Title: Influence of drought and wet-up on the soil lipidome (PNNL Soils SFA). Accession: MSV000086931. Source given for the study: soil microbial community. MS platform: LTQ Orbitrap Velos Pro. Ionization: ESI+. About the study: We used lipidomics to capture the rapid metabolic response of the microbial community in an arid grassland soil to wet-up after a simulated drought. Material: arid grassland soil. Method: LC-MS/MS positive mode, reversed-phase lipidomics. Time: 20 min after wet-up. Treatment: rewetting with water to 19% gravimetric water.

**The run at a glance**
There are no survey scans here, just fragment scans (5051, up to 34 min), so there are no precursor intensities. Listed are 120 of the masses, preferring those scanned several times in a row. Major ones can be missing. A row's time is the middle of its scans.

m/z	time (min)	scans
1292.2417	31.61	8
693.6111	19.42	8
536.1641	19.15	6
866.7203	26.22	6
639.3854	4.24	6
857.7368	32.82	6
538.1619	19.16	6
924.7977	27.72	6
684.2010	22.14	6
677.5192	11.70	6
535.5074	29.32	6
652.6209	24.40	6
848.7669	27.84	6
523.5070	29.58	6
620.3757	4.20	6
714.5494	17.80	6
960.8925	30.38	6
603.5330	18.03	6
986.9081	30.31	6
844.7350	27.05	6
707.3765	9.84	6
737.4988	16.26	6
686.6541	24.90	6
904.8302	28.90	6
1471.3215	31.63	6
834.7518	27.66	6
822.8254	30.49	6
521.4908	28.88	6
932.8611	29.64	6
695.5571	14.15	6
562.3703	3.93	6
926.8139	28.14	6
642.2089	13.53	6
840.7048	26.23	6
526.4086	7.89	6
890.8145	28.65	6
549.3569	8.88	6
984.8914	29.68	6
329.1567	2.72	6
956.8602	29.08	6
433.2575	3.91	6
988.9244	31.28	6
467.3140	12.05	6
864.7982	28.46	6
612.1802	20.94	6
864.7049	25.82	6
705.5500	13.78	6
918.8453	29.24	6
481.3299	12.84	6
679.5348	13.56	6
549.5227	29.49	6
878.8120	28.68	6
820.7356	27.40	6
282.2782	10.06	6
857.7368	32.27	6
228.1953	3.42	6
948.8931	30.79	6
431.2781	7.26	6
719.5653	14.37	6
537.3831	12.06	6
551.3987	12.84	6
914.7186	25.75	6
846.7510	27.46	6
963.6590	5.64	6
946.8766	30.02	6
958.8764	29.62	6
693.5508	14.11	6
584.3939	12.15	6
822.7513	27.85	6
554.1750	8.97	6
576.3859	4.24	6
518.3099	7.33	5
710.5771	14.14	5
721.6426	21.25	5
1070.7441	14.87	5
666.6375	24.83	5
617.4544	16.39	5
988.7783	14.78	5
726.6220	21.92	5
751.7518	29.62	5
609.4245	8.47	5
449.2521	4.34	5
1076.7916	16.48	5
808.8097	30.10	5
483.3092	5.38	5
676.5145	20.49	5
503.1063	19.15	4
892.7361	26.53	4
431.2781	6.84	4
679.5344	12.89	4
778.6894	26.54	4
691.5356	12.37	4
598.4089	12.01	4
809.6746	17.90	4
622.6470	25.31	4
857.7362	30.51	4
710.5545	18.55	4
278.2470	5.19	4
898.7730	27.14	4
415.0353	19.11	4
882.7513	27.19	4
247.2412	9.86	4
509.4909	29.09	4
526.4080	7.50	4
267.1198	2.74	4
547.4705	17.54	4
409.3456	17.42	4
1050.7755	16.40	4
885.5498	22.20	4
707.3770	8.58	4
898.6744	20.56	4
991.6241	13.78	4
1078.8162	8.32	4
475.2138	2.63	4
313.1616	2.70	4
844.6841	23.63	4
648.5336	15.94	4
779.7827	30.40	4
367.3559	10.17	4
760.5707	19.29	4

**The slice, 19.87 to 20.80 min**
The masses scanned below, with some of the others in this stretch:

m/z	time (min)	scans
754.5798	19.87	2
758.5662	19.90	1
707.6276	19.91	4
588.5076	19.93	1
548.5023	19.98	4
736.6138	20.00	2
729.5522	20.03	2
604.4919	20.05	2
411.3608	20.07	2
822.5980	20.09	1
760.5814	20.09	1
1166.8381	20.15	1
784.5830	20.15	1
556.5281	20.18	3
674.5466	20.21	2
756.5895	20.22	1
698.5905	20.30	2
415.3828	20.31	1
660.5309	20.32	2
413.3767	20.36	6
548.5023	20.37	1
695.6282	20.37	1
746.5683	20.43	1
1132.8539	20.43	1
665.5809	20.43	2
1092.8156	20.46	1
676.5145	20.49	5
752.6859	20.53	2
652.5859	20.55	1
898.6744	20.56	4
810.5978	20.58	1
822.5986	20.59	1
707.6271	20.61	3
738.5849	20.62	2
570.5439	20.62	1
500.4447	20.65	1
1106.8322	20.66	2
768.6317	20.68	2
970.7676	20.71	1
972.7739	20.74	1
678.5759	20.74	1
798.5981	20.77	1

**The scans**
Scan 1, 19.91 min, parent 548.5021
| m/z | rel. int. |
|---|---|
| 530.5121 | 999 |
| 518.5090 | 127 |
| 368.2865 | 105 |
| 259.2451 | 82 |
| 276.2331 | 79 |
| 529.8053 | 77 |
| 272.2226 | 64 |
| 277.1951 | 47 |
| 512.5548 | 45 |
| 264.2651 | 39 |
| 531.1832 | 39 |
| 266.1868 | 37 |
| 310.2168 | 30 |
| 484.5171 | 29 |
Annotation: Ion formula C35H66NO3+; adduct and structure open. This scan alone may not settle the call. Much of the strong signal is not assigned to this ion.

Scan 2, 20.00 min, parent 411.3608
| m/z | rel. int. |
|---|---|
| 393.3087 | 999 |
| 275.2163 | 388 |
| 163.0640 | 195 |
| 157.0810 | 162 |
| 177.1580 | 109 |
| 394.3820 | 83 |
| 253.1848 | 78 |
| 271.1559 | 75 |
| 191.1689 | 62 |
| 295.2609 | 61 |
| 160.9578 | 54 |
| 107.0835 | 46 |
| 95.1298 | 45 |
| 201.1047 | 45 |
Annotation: Best ion formula, uncertain: C29H47O+. This scan alone may not settle the call. Much of the strong signal is not assigned to this ion.

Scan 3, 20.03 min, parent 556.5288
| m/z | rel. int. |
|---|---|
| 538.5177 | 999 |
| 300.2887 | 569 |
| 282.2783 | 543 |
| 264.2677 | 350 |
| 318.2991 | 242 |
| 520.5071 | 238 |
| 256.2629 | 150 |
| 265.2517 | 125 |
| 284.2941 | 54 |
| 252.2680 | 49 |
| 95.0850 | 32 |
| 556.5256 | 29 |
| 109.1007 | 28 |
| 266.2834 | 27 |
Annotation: Probably Cer 34:0;O3, C34H69NO4, as [M+H]+.
Assigned peaks:
252.2680 C17H34N+
256.2629 C16H34NO+
264.2677 C18H34N+
265.2517 C18H33O+
282.2783 C18H36NO+
284.2941 C18H38NO+
300.2887 C18H38NO2+
318.2991 C18H40NO3+
520.5071 C34H66NO2+ (2 H2O lost)
538.5177 C34H68NO3+ (H2O lost)
556.5256 C34H70NO4+ precursor

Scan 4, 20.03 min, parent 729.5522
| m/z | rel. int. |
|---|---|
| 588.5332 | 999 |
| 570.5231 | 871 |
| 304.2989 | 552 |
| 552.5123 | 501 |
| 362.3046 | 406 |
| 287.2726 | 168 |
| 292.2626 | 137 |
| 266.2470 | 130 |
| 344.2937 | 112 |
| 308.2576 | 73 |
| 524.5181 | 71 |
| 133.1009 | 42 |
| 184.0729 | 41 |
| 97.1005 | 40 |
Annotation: A weak lead: PE-Cer 38:3;O3, C40H77N2O7P, [M+H]+.
Assigned peaks:
133.1009 C10H13+
184.0729 C5H15NO4P+
266.2470 C17H32NO+
287.2726 C21H35+
292.2626 C19H34NO+
304.2989 C21H38N+
308.2576 C19H34NO2+
344.2937 C23H38NO+
362.3046 C23H40NO2+
524.5181 C37H66N+
552.5123 C38H66NO+
570.5231 C38H68NO2+
588.5332 C38H70NO3+

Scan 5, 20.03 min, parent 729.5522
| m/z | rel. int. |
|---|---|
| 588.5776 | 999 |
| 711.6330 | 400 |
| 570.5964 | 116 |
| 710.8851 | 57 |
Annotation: Ion formula C40H78N2O7P+; adduct and structure open. This scan alone may not settle the call.

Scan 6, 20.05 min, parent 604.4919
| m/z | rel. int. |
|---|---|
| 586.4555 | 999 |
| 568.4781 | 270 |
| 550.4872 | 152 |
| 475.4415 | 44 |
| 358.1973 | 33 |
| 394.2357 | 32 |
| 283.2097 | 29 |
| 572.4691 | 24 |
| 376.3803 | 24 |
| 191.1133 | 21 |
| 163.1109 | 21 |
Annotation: Ion formula C37H66NO5+; adduct and structure open. Likely class: Prenol lipids. This scan alone may not settle the call.
Assigned peaks:
586.4555 C37H62O5+•

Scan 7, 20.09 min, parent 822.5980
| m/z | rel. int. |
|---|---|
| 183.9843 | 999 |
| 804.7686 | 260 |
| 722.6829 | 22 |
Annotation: Best ion formula, uncertain: C47H85NO8P+. This scan alone may not settle the call. Much of the strong signal is not assigned to this ion.

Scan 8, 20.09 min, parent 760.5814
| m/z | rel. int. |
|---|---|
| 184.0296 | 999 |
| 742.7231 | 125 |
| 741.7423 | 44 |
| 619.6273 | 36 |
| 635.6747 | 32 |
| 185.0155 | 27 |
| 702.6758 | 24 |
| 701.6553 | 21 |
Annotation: Probably PC 34:1, C42H82NO8P, as [M+H]+.

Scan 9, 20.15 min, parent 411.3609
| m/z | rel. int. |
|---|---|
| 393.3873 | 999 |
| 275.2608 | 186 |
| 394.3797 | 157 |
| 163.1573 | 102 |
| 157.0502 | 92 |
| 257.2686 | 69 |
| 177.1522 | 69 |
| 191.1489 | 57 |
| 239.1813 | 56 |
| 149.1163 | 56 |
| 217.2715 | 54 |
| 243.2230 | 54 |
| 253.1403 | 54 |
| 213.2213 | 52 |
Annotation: Best ion formula, uncertain: C29H47O+. This scan alone may not settle the call. Much of the strong signal is not assigned to this ion.

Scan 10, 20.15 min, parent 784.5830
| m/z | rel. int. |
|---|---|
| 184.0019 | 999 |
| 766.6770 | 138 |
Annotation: C44H83NO8P+; most likely C44H82NO8P as [M+H]+. No structure assigned. Likely class: Glycerophospholipids.

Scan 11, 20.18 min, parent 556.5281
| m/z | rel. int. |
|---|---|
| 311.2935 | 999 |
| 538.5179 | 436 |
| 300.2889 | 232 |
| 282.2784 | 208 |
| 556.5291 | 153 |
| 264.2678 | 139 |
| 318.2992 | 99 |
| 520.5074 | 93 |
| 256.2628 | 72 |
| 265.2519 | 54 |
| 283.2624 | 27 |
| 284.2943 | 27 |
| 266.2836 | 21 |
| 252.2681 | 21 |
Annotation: C34H70NO4+; most likely C34H69NO4 as [M+H]+. No structure assigned. Likely class: Sphingolipids.
Assigned peaks:
256.2628 C16H34NO+
264.2678 C18H34N+
265.2519 C18H33O+
282.2784 C18H36NO+
300.2889 C18H38NO2+
311.2935 C20H39O2+
318.2992 C18H40NO3+
520.5074 C34H66NO2+ (2 H2O lost)
538.5179 C34H68NO3+ (H2O lost)
556.5291 C34H70NO4+ precursor

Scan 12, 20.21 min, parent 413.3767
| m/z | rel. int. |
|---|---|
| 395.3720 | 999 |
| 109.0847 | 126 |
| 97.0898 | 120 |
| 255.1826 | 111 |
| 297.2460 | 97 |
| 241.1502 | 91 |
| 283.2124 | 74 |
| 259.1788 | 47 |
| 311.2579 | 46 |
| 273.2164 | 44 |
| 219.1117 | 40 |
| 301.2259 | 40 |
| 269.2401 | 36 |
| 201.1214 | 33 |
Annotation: Best ion formula, uncertain: C29H49O+.

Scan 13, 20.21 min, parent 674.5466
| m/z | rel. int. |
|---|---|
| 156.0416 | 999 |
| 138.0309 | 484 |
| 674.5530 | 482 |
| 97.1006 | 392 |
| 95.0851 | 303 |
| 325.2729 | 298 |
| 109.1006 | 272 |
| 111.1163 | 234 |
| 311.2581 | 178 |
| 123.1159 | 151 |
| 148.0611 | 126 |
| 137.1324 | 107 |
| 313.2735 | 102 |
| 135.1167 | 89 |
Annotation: C38H77NO6P+; most likely C38H76NO6P as [M+H]+. No structure assigned.
Assigned peaks:
95.0851 C7H11+
97.1006 C7H13+
109.1006 C8H13+
111.1163 C8H15+
123.1159 C9H15+
135.1167 C10H15+
137.1324 C10H17+
138.0309 C3H9NO3P+
156.0416 C3H11NO4P+
311.2581 C19H35O3+
313.2735 C19H37O3+
325.2729 C20H37O3+
674.5530 C38H77NO6P+ precursor

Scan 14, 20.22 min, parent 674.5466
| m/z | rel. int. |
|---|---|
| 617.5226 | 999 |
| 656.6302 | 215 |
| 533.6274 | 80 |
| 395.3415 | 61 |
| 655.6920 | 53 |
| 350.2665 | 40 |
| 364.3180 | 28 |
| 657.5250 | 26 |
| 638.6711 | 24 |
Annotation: Reads as inorganic or metal-containing ion.

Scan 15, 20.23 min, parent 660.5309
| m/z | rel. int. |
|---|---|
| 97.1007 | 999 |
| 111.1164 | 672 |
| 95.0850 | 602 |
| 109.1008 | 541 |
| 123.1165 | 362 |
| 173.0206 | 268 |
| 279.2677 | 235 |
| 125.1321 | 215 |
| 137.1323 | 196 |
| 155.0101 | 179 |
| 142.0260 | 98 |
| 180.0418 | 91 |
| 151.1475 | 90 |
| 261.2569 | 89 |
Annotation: Best ion formula, uncertain: C37H75NO6P+. Likely class: Glycerophospholipids.
Assigned peaks:
95.0850 C7H11+
97.1007 C7H13+
109.1008 C8H13+
111.1164 C8H15+
123.1165 C9H15+
125.1321 C9H17+
137.1323 C10H17+
142.0260 C2H9NO4P+
151.1475 C11H19+
155.0101 C3H8O5P+
173.0206 C3H10O6P+
180.0418 C5H11NO4P+
261.2569 C19H33+
279.2677 C19H35O+

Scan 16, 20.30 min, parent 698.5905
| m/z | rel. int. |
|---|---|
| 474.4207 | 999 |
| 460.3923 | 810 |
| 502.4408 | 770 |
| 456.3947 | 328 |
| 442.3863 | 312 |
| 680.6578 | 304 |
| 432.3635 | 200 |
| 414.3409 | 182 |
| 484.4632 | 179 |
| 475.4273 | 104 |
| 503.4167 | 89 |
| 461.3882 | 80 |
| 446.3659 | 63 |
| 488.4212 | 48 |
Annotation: Ion formula C41H80NO7+; adduct and structure open. This scan alone may not settle the call. Much of the strong signal is not assigned to this ion.

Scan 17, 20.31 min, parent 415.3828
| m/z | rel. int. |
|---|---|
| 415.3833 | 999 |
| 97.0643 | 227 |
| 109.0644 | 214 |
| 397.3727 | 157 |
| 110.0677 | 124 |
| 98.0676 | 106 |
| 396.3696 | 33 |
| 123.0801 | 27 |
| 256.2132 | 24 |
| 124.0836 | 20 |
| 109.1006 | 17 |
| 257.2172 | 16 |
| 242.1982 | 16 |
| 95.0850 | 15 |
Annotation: Losses from the precursor: H2O to 397.3727. Low-mass fragments fit 123.0801 C8H11O+, 109.1006 C8H13+, 109.0644 C7H9O+, 97.0643 C6H9O+, 95.0850 C7H11+. No confident formula. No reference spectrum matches.

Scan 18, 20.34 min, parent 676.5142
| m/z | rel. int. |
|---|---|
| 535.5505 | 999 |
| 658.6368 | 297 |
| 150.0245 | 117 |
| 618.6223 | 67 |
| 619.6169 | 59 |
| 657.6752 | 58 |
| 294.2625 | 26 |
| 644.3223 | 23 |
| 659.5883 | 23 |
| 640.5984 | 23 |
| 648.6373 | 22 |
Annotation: Reads as inorganic or metal-containing ion.

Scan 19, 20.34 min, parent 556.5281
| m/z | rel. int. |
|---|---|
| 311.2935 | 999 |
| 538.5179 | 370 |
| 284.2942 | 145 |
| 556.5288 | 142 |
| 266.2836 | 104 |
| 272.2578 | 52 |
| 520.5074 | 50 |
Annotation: C34H70NO4+; most likely C34H69NO4 as [M+H]+. No structure assigned. Likely class: Sphingolipids.
Assigned peaks:
266.2836 C18H36N+
272.2578 C16H34NO2+
284.2942 C18H38NO+
311.2935 C20H39O2+
520.5074 C34H66NO2+ (2 H2O lost)
538.5179 C34H68NO3+ (H2O lost)
556.5288 C34H70NO4+ precursor

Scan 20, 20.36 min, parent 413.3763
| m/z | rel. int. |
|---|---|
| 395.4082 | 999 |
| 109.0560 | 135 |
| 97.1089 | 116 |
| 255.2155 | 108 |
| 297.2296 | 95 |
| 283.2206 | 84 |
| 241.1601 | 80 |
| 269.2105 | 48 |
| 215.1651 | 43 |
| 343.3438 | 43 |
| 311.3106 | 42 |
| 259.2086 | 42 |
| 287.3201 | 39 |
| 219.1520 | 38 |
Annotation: Ion formula C29H49O+; adduct and structure open. This scan alone may not settle the call. Much of the strong signal is not assigned to this ion.

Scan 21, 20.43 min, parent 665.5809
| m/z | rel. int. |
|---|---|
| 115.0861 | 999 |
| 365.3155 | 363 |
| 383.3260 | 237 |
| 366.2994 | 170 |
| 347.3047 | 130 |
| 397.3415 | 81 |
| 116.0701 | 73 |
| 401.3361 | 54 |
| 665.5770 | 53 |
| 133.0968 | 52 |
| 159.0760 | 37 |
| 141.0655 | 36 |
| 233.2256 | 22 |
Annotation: C40H77N2O5+; most likely C40H76N2O5 as [M+H]+. No structure assigned. Likely class: Carboxylic acids and derivatives.
Possible structures for C40H76N2O5 [M+H]+ (probability):
CCCCCCCCC=CCCCCCCCC(=O)OC(CCCCCCCCCCCCCC)CC(=O)NC(CCCN)C(=O)O (in silico), p=0.18
CCCCCCCCC=CCCCCCCCC(=O)OC(CCCCCCCC)CCCCCCCC(=O)NC(CCCN)C(=O)O, p=0.09
something else, p=0.73
Assigned peaks:
115.0861 C5H11N2O+
116.0701 C5H10NO2+
133.0968 C5H13N2O2+
347.3047 C22H39N2O+
365.3155 C22H41N2O2+
366.2994 C22H40NO3+
383.3260 C22H43N2O3+
397.3415 C23H45N2O3+
401.3361 C22H45N2O4+
665.5770 C40H77N2O5+ precursor

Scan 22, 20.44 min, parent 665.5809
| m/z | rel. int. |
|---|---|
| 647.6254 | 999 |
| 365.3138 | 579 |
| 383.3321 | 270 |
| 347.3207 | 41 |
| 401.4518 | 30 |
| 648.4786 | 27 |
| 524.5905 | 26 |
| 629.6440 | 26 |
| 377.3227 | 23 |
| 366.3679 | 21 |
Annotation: Ion formula C40H77N2O5+; adduct and structure open. This scan alone may not settle the call. Much of the strong signal is not assigned to this ion.

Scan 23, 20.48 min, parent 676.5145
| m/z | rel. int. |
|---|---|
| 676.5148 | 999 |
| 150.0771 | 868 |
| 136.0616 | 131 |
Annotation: Reads as inorganic or metal-containing ion. This scan alone may not settle the call.

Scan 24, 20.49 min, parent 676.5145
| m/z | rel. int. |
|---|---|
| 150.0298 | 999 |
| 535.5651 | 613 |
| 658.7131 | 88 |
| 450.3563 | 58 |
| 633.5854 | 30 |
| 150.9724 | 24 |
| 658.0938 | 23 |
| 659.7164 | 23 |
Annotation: Reads as inorganic or metal-containing ion. This scan alone may not settle the call.

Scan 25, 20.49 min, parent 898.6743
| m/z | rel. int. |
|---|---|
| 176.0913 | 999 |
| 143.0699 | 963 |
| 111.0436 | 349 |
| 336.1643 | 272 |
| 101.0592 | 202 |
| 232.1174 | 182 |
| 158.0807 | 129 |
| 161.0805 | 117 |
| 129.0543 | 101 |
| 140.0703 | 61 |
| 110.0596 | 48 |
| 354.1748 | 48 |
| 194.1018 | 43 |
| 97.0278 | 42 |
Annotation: Low-mass fragments fit 161.0805 C7H13O4+, 158.0807 C7H12NO3+, 143.0699 C7H11O3+, 140.0703 C7H10NO2+, 129.0543 C6H9O3+, 111.0436 C6H7O2+, 101.0592 C5H9O2+. No confident formula. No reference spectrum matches.

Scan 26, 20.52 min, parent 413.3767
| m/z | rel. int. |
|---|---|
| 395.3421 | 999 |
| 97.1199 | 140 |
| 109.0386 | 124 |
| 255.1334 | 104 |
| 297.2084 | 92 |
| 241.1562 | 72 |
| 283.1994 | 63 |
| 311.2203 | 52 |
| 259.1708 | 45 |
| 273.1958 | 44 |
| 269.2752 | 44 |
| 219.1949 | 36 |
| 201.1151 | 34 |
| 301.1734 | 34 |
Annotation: Ion formula C29H49O+; adduct and structure open. This scan alone may not settle the call. Much of the strong signal is not assigned to this ion.

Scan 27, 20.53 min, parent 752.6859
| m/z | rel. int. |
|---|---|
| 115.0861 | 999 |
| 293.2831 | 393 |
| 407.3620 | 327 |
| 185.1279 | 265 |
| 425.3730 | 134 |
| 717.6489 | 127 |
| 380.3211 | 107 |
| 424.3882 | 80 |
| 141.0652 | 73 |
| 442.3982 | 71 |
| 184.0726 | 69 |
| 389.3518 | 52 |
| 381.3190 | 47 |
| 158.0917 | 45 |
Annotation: Losses from the precursor: H2O + NH3 to 717.6489. Low-mass fragments fit 141.0652 C6H9N2O2+, 115.0861 C5H11N2O+. Tentative formulas, best first: C45H90N3O5+, score 0.13. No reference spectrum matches.

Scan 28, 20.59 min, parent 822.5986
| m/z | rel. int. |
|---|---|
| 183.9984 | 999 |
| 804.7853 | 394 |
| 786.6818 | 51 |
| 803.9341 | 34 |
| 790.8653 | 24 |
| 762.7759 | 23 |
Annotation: Best ion formula, uncertain: C47H85NO8P+. This scan alone may not settle the call.

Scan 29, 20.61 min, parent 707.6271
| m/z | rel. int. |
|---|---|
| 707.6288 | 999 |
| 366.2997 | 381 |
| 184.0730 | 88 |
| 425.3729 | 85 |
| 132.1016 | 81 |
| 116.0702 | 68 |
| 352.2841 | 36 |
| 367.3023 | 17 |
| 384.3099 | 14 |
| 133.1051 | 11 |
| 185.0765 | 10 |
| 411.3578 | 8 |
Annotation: Tentative formulas, best first: C43H83N2O5+, score 0.81. If C43H83N2O5+: assigned ions: 425.3729 C25H49N2O3+, 366.2997 C22H40NO3+, 352.2841 C21H38NO3+, 132.1016 C6H14NO2+, 116.0702 C5H10NO2+. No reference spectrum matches.

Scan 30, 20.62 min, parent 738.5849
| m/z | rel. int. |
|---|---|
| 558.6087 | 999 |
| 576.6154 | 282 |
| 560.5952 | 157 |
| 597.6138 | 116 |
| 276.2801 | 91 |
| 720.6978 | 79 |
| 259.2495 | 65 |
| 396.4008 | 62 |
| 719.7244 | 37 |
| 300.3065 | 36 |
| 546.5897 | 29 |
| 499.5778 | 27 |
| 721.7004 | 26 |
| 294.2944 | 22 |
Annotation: Ion formula C43H80NO8+; adduct and structure open. Likely class: Sphingolipids. This scan alone may not settle the call.

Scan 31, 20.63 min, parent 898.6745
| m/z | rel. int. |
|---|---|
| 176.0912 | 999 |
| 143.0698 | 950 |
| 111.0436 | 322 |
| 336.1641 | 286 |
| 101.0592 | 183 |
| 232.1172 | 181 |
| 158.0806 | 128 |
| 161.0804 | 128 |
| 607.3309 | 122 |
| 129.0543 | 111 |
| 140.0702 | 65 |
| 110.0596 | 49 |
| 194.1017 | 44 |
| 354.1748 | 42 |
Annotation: Low-mass fragments fit 161.0804 C7H13O4+, 158.0806 C7H12NO3+, 143.0698 C7H11O3+, 140.0702 C7H10NO2+, 129.0543 C6H9O3+, 111.0436 C6H7O2+, 101.0592 C5H9O2+. No confident formula. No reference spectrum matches.

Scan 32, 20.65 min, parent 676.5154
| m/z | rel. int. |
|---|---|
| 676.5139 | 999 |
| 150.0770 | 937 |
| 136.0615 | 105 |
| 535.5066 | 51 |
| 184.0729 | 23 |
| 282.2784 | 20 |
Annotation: Reads as inorganic or metal-containing ion. This scan alone may not settle the call.

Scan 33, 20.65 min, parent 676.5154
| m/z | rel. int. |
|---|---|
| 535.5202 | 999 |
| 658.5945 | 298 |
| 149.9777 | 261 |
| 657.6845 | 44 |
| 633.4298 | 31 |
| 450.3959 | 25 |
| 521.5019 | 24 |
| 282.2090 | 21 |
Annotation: Reads as inorganic or metal-containing ion.

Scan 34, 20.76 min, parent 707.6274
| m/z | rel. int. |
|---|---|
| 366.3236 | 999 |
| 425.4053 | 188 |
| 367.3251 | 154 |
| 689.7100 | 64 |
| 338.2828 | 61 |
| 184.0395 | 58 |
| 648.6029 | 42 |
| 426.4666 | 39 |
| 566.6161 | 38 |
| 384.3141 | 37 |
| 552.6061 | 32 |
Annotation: Tentative formulas, best first: C43H83N2O5+, score 0.68. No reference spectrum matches.

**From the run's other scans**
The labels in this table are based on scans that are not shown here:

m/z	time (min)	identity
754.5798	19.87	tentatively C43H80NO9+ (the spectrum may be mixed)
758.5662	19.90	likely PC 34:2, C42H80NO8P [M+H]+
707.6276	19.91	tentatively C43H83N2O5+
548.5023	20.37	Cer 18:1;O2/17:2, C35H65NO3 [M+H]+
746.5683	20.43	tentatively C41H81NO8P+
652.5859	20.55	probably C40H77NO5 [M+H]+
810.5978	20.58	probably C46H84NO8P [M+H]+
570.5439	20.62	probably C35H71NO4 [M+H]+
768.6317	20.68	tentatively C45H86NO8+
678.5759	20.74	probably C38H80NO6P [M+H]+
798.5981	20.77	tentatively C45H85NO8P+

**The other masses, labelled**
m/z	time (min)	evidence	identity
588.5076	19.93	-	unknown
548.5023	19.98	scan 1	probably C35H66NO3+ (the spectrum may be mixed)
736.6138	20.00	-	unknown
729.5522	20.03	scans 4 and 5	tentatively PE-Cer 38:3;O3, C40H77N2O7P [M+H]+
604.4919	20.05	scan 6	probably C37H66NO5+
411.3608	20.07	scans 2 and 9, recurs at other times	tentatively C29H47O+ (the spectrum may be mixed) (perhaps background, or a peak's tail)
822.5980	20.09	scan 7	tentatively C47H85NO8P+ (the spectrum may be mixed)
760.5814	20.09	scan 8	likely PC 34:1, C42H82NO8P [M+H]+
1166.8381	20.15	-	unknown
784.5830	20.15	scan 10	probably C44H82NO8P [M+H]+
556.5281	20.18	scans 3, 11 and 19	likely Cer 34:0;O3, C34H69NO4 [M+H]+
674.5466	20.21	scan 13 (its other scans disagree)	probably C38H76NO6P [M+H]+
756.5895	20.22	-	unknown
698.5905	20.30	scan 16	probably C41H80NO7+ (the spectrum may be mixed)
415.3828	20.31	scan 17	unknown
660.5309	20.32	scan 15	tentatively C37H75NO6P+
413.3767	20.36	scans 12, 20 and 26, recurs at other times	tentatively C29H49O+ (perhaps background, or a peak's tail)
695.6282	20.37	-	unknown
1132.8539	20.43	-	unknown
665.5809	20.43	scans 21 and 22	probably C40H76N2O5 [M+H]+
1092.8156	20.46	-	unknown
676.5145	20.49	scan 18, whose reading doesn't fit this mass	unknown
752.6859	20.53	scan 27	unknown
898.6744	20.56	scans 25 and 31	unknown
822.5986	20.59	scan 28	tentatively C47H85NO8P+
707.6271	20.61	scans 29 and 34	unknown
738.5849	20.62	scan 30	probably C43H80NO8+
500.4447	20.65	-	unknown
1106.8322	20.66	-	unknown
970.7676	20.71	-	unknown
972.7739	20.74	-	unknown